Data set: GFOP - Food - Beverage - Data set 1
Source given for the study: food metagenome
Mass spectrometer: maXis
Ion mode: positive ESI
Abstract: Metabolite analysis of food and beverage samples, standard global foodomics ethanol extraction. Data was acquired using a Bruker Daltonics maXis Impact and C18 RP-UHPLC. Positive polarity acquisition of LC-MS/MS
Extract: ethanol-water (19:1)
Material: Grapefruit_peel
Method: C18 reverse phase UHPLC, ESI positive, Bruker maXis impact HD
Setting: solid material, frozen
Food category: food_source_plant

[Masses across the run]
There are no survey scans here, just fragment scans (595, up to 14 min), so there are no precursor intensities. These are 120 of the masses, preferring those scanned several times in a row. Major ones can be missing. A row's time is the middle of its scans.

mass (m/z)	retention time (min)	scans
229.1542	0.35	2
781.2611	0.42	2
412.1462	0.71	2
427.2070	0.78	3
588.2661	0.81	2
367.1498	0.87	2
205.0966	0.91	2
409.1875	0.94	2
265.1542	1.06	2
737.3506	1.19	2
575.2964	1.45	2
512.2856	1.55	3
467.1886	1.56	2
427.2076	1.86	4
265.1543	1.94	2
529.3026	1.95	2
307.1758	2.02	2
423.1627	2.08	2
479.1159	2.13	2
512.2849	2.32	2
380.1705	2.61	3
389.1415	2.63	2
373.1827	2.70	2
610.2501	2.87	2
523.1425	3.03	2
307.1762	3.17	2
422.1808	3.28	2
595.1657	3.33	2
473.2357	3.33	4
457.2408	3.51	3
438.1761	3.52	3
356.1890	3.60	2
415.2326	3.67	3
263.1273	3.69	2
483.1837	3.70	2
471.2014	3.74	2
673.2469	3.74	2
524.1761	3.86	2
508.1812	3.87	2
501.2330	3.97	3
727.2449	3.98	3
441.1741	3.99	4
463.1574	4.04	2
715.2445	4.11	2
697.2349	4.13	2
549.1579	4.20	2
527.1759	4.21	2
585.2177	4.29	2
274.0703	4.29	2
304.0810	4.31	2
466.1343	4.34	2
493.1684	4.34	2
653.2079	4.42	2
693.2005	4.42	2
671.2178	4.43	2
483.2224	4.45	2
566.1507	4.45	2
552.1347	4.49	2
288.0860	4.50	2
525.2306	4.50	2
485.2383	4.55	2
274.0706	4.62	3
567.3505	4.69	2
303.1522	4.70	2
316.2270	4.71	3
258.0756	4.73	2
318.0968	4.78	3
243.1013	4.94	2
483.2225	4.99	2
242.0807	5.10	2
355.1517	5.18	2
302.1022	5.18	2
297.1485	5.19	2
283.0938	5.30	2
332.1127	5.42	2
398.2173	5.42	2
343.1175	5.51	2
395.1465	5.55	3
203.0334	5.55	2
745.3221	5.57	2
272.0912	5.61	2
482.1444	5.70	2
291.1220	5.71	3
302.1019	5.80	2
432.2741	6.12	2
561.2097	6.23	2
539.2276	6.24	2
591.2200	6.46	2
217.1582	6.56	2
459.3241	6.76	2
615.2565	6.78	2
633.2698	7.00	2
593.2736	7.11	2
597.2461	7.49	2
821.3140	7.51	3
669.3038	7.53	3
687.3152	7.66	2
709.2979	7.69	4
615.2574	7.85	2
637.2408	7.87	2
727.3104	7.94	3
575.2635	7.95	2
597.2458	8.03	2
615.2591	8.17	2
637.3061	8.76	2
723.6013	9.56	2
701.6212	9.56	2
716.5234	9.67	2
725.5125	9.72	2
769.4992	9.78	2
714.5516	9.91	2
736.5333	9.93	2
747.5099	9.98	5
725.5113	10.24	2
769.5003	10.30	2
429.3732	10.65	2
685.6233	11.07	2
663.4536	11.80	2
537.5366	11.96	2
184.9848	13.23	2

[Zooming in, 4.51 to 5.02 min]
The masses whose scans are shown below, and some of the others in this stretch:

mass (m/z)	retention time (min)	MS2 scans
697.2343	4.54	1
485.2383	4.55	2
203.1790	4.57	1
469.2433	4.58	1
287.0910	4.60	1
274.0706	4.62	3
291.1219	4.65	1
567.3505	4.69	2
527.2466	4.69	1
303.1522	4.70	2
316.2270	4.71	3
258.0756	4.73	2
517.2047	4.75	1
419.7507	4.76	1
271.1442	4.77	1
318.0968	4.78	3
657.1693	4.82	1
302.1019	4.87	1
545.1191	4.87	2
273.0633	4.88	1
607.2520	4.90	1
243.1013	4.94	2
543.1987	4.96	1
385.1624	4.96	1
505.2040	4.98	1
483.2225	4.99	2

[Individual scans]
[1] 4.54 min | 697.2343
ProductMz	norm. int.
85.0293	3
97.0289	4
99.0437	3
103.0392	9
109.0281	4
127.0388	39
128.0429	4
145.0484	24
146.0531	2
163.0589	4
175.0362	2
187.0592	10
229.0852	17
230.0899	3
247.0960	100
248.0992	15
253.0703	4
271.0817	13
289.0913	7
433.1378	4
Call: C32H41O17+; most likely C32H40O17 as [M+H]+. No structure assigned. Confidence 0.94.
Fragment ions: 289.0913: C12H17O8+ | 271.0817: C12H15O7+ | 247.0960: C14H15O4+ | 229.0852: C14H13O3+ | 187.0592: C8H11O5+ | 145.0484: C6H9O4+ | 127.0388: C6H7O3+ | 103.0392: C4H7O3+ | 97.0289: C5H5O2+

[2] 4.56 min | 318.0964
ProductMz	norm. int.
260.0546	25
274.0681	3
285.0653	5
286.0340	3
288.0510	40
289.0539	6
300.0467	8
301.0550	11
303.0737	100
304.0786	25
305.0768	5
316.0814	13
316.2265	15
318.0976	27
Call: Candidate ion formulas, none certain: C16H16NO6+ 0.88. Top candidate: [M+H]+ of C16H15NO6. If C16H16NO6+: assigned ions: 288.0510 C14H10NO6+, 260.0546 C13H10NO5+. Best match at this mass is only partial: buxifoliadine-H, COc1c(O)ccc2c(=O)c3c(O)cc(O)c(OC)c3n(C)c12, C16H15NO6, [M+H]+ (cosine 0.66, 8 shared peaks).

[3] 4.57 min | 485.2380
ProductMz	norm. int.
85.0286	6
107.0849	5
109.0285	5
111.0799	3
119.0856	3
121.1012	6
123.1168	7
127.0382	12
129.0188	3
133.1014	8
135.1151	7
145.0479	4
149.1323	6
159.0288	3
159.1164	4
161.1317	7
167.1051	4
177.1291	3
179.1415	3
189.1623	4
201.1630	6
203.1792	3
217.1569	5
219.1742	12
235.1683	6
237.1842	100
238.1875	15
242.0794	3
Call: Composition C24H37O10+; not identified further. Confidence 0.99. Class: Prenol lipids.
Fragment ions: 237.1842: C15H25O2+ | 235.1683: C15H23O2+ | 219.1742: C15H23O+ | 217.1569: C15H21O+ | 201.1630: C15H21+ | 161.1317: C12H17+ | 159.1164: C12H15+ | 149.1323: C11H17+ | 133.1014: C10H13+ | 127.0382: C6H7O3+ | 123.1168: C9H15+ | 121.1012: C9H13+ | 109.0285: C6H5O2+ | 107.0849: C8H11+ | 85.0286: C4H5O2+

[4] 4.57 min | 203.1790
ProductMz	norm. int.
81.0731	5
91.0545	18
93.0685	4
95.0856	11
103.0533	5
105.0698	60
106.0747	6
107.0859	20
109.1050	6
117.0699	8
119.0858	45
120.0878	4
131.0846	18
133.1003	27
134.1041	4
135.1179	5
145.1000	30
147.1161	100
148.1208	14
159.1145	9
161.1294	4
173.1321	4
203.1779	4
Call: Composition C15H23+; not identified further. Confidence 1.00.
Fragment ions: 203.1779: precursor | 147.1161: C11H15+ | 145.1000: C11H13+ | 133.1003: C10H13+ | 131.0846: C10H11+ | 119.0858: C9H11+ | 117.0699: C9H9+ | 107.0859: C8H11+ | 105.0698: C8H9+ | 103.0533: C8H7+ | 95.0856: C7H11+ | 91.0545: C7H7+

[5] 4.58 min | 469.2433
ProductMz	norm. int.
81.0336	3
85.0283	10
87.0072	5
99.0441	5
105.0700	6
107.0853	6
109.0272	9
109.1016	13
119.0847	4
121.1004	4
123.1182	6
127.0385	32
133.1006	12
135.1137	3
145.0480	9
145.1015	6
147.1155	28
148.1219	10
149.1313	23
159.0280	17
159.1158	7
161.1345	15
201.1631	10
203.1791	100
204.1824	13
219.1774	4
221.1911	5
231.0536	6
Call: Composition C24H37O9+; not identified further. Confidence 0.97.
Fragment ions: 203.1791: C15H23+ | 201.1631: C15H21+ | 159.1158: C12H15+ | 159.0280: C6H7O5+ | 149.1313: C11H17+ | 147.1155: C11H15+ | 145.1015: C11H13+ | 145.0480: C6H9O4+ | 133.1006: C10H13+ | 127.0385: C6H7O3+ | 109.1016: C8H13+ | 109.0272: C6H5O2+ | 107.0853: C8H11+ | 105.0700: C8H9+ | 99.0441: C5H7O2+ | 87.0072: C3H3O3+ | 85.0283: C4H5O2+

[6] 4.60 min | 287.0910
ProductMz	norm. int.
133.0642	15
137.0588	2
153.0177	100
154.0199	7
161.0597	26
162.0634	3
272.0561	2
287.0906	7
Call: Putatively isosakuranetin (C16H14O5, [M+H]+): c12c(O)cc(O)cc1OC(c1ccc(OC)cc1)CC2=O. Compound class: Flavonoids.
Fragment ions: 287.0906: precursor | 161.0597: C10H9O2+ | 153.0177: C7H5O4+ | 137.0588: C8H9O2+ | 133.0642: C9H9O+

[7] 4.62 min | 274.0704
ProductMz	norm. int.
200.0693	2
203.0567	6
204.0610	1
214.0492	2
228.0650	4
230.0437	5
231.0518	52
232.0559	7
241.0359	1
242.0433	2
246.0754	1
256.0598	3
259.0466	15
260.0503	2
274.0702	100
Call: C14H12NO5+; most likely C14H11NO5 as [M+H]+. No structure assigned. Confidence 0.99.
Fragment ions: 274.0702: precursor | 259.0466: C13H9NO5+• | 256.0598: C14H10NO4+ | 231.0518: C12H9NO4+• | 230.0437: C12H8NO4+ | 228.0650: C13H10NO3+ | 214.0492: C12H8NO3+ | 203.0567: C11H9NO3+•

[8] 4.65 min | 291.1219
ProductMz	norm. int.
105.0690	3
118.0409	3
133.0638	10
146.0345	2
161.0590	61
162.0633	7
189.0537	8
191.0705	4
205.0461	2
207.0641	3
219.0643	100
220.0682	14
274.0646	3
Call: C16H19O5+; most likely C16H18O5 as [M+H]+. No structure assigned. Confidence 0.84. Class: Coumarins and derivatives.
Fragment ions: 219.0643: C12H11O4+ | 189.0537: C11H9O3+ | 161.0590: C10H9O2+ | 133.0638: C9H9O+
Possible structures (probability): 0.10 Isosibiricin, COc1cc(OC)c2ccc(=O)oc2c1CC(=O)C(C)C as [M+H]+ | 0.04 Sibiricin, COc1cc(OC)c2ccc(=O)oc2c1CC1OC1(C)C as [M+H]+ | 0.03 Isomexoticin, COc1cc(OC)c2ccc(=O)oc2c1CC(O)C(C)(C)O as [M+H-H2O]+ | 0.83 other

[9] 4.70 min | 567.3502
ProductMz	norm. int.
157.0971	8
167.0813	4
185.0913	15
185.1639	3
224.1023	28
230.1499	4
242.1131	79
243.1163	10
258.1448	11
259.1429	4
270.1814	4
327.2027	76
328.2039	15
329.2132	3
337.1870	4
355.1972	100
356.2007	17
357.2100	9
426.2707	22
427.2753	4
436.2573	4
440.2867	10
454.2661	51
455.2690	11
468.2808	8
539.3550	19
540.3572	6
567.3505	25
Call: C27H47N6O7+; most likely C27H46N6O7 as [M+H]+. No structure assigned. Confidence 1.00. Class: Carboxylic acids and derivatives.
Fragment ions: 567.3505: precursor | 539.3550: C26H47N6O6+ | 468.2808: C22H38N5O6+ | 426.2707: C20H36N5O5+ | 355.1972: C16H27N4O5+ | 337.1870: C16H25N4O4+ | 327.2027: C15H27N4O4+ | 258.1448: C11H20N3O4+ | 242.1131: C10H16N3O4+ | 230.1499: C10H20N3O3+ | 224.1023: C10H14N3O3+ | 185.0913: C8H13N2O3+ | 167.0813: C8H11N2O2+ | 157.0971: C7H13N2O2+
Possible structures for C27H46N6O7 [M+H]+ (probability): 0.09 Cyclo(glycylleucylvalylleucylprolylseryl), CC(C)CC1N=C(O)C(C(C)C)N=C(O)C(CC(C)C)N=C(O)CN=C(O)C(CO)N=C(O)C2CCCN2C1=O | 0.06 CCC(C)C1NC(=O)CNC(=O)C(CO)NC(=O)C2CCCN2C(=O)C(C(C)CC)NC(=O)C(C(C)C)NC1=O (in silico) | 0.85 other

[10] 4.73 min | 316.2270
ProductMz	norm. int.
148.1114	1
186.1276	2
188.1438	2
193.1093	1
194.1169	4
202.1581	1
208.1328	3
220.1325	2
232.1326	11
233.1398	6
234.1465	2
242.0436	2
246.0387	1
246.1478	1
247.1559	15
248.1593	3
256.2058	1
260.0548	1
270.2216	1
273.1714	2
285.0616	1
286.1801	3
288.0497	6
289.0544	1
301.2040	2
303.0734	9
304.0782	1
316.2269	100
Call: Composition C20H30NO2+; not identified further. Confidence 0.98.
Fragment ions: 316.2269: precursor | 301.2040: C19H27NO2+• | 286.1801: C18H24NO2+ | 273.1714: C17H23NO2+• | 270.2216: C19H28N+ | 256.2058: C18H26N+ | 247.1559: C15H21NO2+• | 246.1478: C15H20NO2+ | 233.1398: C14H19NO2+• | 232.1326: C14H18NO2+ | 220.1325: C13H18NO2+ | 208.1328: C12H18NO2+ | 202.1581: C14H20N+ | 194.1169: C11H16NO2+ | 188.1438: C13H18N+ | 186.1276: C13H16N+ | 148.1114: C10H14N+

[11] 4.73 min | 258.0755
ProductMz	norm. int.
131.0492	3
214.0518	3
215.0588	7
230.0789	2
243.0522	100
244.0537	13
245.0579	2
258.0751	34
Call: C14H12NO4+; most likely C14H11NO4 as [M+H]+. No structure assigned. Confidence 0.90.
Fragment ions: 258.0751: precursor | 243.0522: C13H9NO4+•

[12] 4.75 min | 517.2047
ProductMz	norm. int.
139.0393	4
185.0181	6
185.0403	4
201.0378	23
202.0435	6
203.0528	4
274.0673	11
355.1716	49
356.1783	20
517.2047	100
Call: C25H34NaO10+; most likely C25H34O10 as [M+Na]+. No structure assigned. Confidence 0.98. Class: Fatty Acyls.
Fragment ions: 517.2047: precursor | 355.1716: C16H28NaO7+ | 274.0673: C11H14O8+• | 203.0528: C6H12NaO6+ | 201.0378: C8H9O6+ | 185.0403: C6H10NaO5+ | 139.0393: C7H7O3+
Possible structures for C25H34O10 [M+Na]+ (probability): 0.46 Diversoside, CC(=CCOc1ccc2ccc(=O)oc2c1)CCC(OC1OC(CO)C(O)C(O)C1O)C(C)(C)O | 0.06 CC(=CCOc1ccc2ccc(=O)oc2c1)CCC(O)C(C)(C)OC1OC(CO)C(O)C(O)C1O | 0.48 other

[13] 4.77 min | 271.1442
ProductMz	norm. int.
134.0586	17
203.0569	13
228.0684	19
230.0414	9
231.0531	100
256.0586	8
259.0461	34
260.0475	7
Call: Composition C16H19N2O2+; not identified further. This scan alone may not settle the call. Much of the strong signal is not assigned to this ion.

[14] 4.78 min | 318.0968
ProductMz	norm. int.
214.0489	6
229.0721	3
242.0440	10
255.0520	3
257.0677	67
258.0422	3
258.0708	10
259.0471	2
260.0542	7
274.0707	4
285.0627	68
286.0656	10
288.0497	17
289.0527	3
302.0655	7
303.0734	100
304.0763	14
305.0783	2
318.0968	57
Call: C16H16NO6+; most likely C16H15NO6 as [M+H]+. No structure assigned. Confidence 1.00. Class: Quinolines and derivatives.
Fragment ions: 318.0968: precursor | 303.0734: C15H13NO6+• | 302.0655: C15H12NO6+ | 288.0497: C14H10NO6+ | 285.0627: C15H11NO5+• | 260.0542: C13H10NO5+ | 257.0677: C14H11NO4+• | 242.0440: C13H8NO4+ | 214.0489: C12H8NO3+

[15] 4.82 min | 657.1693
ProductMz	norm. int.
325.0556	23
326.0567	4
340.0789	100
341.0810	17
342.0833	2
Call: Comes out with scan 14, and the two masses fit one molecule, C16H15NO6, as [M+H]+ there and [2M+Na]+ here. That would make the ion C32H30N2NaO12+.

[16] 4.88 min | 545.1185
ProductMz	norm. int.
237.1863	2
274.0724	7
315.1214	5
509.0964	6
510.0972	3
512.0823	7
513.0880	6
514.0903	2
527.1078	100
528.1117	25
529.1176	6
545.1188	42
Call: Losses from the precursor: H2O to 527.1078. Candidate ion formulas, none certain: C28H21N2O10+ 0.63. Top candidate: [M+H]+ of C28H20N2O10. If C28H21N2O10+: fragment formulas: 527.1078 C28H19N2O9+, 513.0880 C27H17N2O9+, 509.0964 C28H17N2O8+. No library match.

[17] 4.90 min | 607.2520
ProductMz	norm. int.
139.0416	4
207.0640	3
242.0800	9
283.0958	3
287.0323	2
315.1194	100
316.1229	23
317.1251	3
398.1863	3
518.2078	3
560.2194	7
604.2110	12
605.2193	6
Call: Ion formula probably C32H40NaO10+. Confidence 0.70.
Fragment ions: 315.1194: C16H20NaO5+

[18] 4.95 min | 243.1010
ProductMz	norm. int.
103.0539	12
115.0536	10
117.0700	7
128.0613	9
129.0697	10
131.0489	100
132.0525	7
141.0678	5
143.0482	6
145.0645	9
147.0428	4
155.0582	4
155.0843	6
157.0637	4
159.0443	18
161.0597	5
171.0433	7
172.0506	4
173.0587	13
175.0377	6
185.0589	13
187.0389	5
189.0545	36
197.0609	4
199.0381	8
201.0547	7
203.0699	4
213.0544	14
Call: Composition C15H15O3+; not identified further. Confidence 1.00. Class: Coumarins and derivatives.
Fragment ions: 213.0544: C13H9O3+ | 203.0699: C12H11O3+ | 201.0547: C12H9O3+ | 199.0381: C12H7O3+ | 189.0545: C11H9O3+ | 187.0389: C11H7O3+ | 185.0589: C12H9O2+ | 175.0377: C10H7O3+ | 173.0587: C11H9O2+ | 171.0433: C11H7O2+ | 161.0597: C10H9O2+ | 159.0443: C10H7O2+ | 155.0843: C12H11+ | 145.0645: C10H9O+ | 143.0482: C10H7O+ | 131.0489: C9H7O+ | 129.0697: C10H9+ | 117.0700: C9H9+ | 115.0536: C9H7+ | 103.0539: C8H7+

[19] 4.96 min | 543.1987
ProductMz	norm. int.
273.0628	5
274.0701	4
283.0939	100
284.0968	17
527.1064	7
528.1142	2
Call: Tentatively Isomeranzin, COc1ccc2ccc(=O)oc2c1CC(=O)C(C)C or a related isomer (C15H16O4, [2M+Na]+). Confidence 0.51. Class: Coumarins and derivatives. This ion alone may not settle the call.

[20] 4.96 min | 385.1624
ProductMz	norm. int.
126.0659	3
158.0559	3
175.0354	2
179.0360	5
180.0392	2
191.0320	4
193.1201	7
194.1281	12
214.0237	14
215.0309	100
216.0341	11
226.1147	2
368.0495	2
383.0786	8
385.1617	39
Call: C20H26NaO6+; most likely C20H26O6 as [M+Na]+. No structure assigned. Confidence 0.97. Class: Coumarins and derivatives.
Fragment ions: 385.1617: precursor | 215.0309: C10H8NaO4+ | 214.0237: C10H7NaO4+• | 193.1201: C10H18NaO2+
Possible structures for C20H26O6 [M+Na]+ (probability): 0.15 COc1c(OCC=C(C)CCC(O)C(C)(C)O)ccc2ccc(=O)oc12 | 0.05 COc1cc2ccc(=O)oc2cc1OCC=C(C)CCC(O)C(C)(C)O | 0.04 COc1cc2ccc(=O)oc2cc1OCC=C(C)C(O)CCC(C)(C)O | 0.76 other

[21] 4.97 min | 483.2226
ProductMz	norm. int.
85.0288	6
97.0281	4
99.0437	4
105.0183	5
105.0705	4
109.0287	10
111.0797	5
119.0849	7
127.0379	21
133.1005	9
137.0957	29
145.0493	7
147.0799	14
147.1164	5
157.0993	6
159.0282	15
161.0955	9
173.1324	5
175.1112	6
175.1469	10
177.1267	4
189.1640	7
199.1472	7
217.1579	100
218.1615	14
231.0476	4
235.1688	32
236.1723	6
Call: Composition C24H35O10+; not identified further. Confidence 0.99. Class: Prenol lipids.
Fragment ions: 235.1688: C15H23O2+ | 217.1579: C15H21O+ | 199.1472: C15H19+ | 189.1640: C14H21+ | 177.1267: C12H17O+ | 175.1469: C13H19+ | 175.1112: C12H15O+ | 173.1324: C13H17+ | 161.0955: C11H13O+ | 159.0282: C6H7O5+ | 147.1164: C11H15+ | 147.0799: C10H11O+ | 145.0493: C6H9O4+ | 137.0957: C9H13O+ | 133.1005: C10H13+ | 127.0379: C6H7O3+ | 119.0849: C9H11+ | 111.0797: C7H11O+ | 109.0287: C6H5O2+ | 105.0183: C3H5O4+ | 99.0437: C5H7O2+ | 97.0281: C5H5O2+ | 85.0288: C4H5O2+

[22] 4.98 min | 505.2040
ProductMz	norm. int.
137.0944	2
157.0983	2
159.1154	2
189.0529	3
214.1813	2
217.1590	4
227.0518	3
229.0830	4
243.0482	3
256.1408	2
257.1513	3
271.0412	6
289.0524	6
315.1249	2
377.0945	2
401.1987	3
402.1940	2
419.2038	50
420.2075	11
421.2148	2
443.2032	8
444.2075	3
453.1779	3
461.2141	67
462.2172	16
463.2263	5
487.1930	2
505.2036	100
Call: C24H34NaO10+; most likely C24H34O10 as [M+Na]+. No structure assigned. Confidence 0.96. Class: Prenol lipids.
Fragment ions: 505.2036: precursor | 461.2141: C23H34NaO8+ | 443.2032: C23H32NaO7+ | 419.2038: C21H32NaO7+ | 289.0524: C9H14NaO9+ | 271.0412: C9H12NaO8+ | 229.0830: C12H14NaO3+ | 227.0518: C8H12NaO6+ | 217.1590: C15H21O+

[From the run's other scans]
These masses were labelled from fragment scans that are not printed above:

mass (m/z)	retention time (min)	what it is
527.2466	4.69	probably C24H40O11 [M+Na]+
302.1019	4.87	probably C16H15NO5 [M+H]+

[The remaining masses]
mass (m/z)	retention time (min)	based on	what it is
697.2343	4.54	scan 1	probably C32H40O17 [M+H]+
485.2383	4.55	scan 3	C24H37O10+
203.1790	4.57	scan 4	C15H23+
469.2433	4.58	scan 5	C24H37O9+
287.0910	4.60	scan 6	putatively isosakuranetin, C16H14O5 [M+H]+
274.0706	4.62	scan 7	probably C14H11NO5 [M+H]+
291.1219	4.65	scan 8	probably C16H18O5 [M+H]+
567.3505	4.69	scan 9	probably C27H46N6O7 [M+H]+
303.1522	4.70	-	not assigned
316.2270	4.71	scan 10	C20H30NO2+
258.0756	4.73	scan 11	probably C14H11NO4 [M+H]+
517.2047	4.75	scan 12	probably C25H34O10 [M+Na]+
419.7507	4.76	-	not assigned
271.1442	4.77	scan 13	probably C16H19N2O2+ (the spectrum may be mixed)
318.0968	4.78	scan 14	probably C16H15NO6 [M+H]+
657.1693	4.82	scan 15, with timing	probably [2M+Na]+ of the molecule that gives 318.0968 (C16H15NO6)
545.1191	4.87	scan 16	not assigned
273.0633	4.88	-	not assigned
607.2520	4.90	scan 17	tentatively C32H40NaO10+
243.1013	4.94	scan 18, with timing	probably [M+H-H2O]+ of the molecule that gives 543.1987 (tentatively Isomeranzin or an isomer)
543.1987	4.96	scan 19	tentatively Isomeranzin or an isomer, C15H16O4 [2M+Na]+
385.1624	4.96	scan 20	probably C20H26O6 [M+Na]+
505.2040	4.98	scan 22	probably C24H34O10 [M+Na]+
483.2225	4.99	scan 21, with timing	probably [M+H]+ of the molecule that gives 505.2040 (C24H34O10)

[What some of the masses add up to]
- At 4.78 min, 2 masses probably come from one molecule, C16H15NO6: 318.0968 [M+H]+ and 657.1693 [2M+Na]+.
- At 4.96 min, 2 masses probably come from one molecule, tentatively Isomeranzin or an isomer (C15H16O4): 543.1987 [2M+Na]+ and 243.1013 [M+H-H2O]+.
- At 4.98 min, 2 masses probably come from one molecule, C24H34O10: 505.2040 [M+Na]+ and 483.2225 [M+H]+.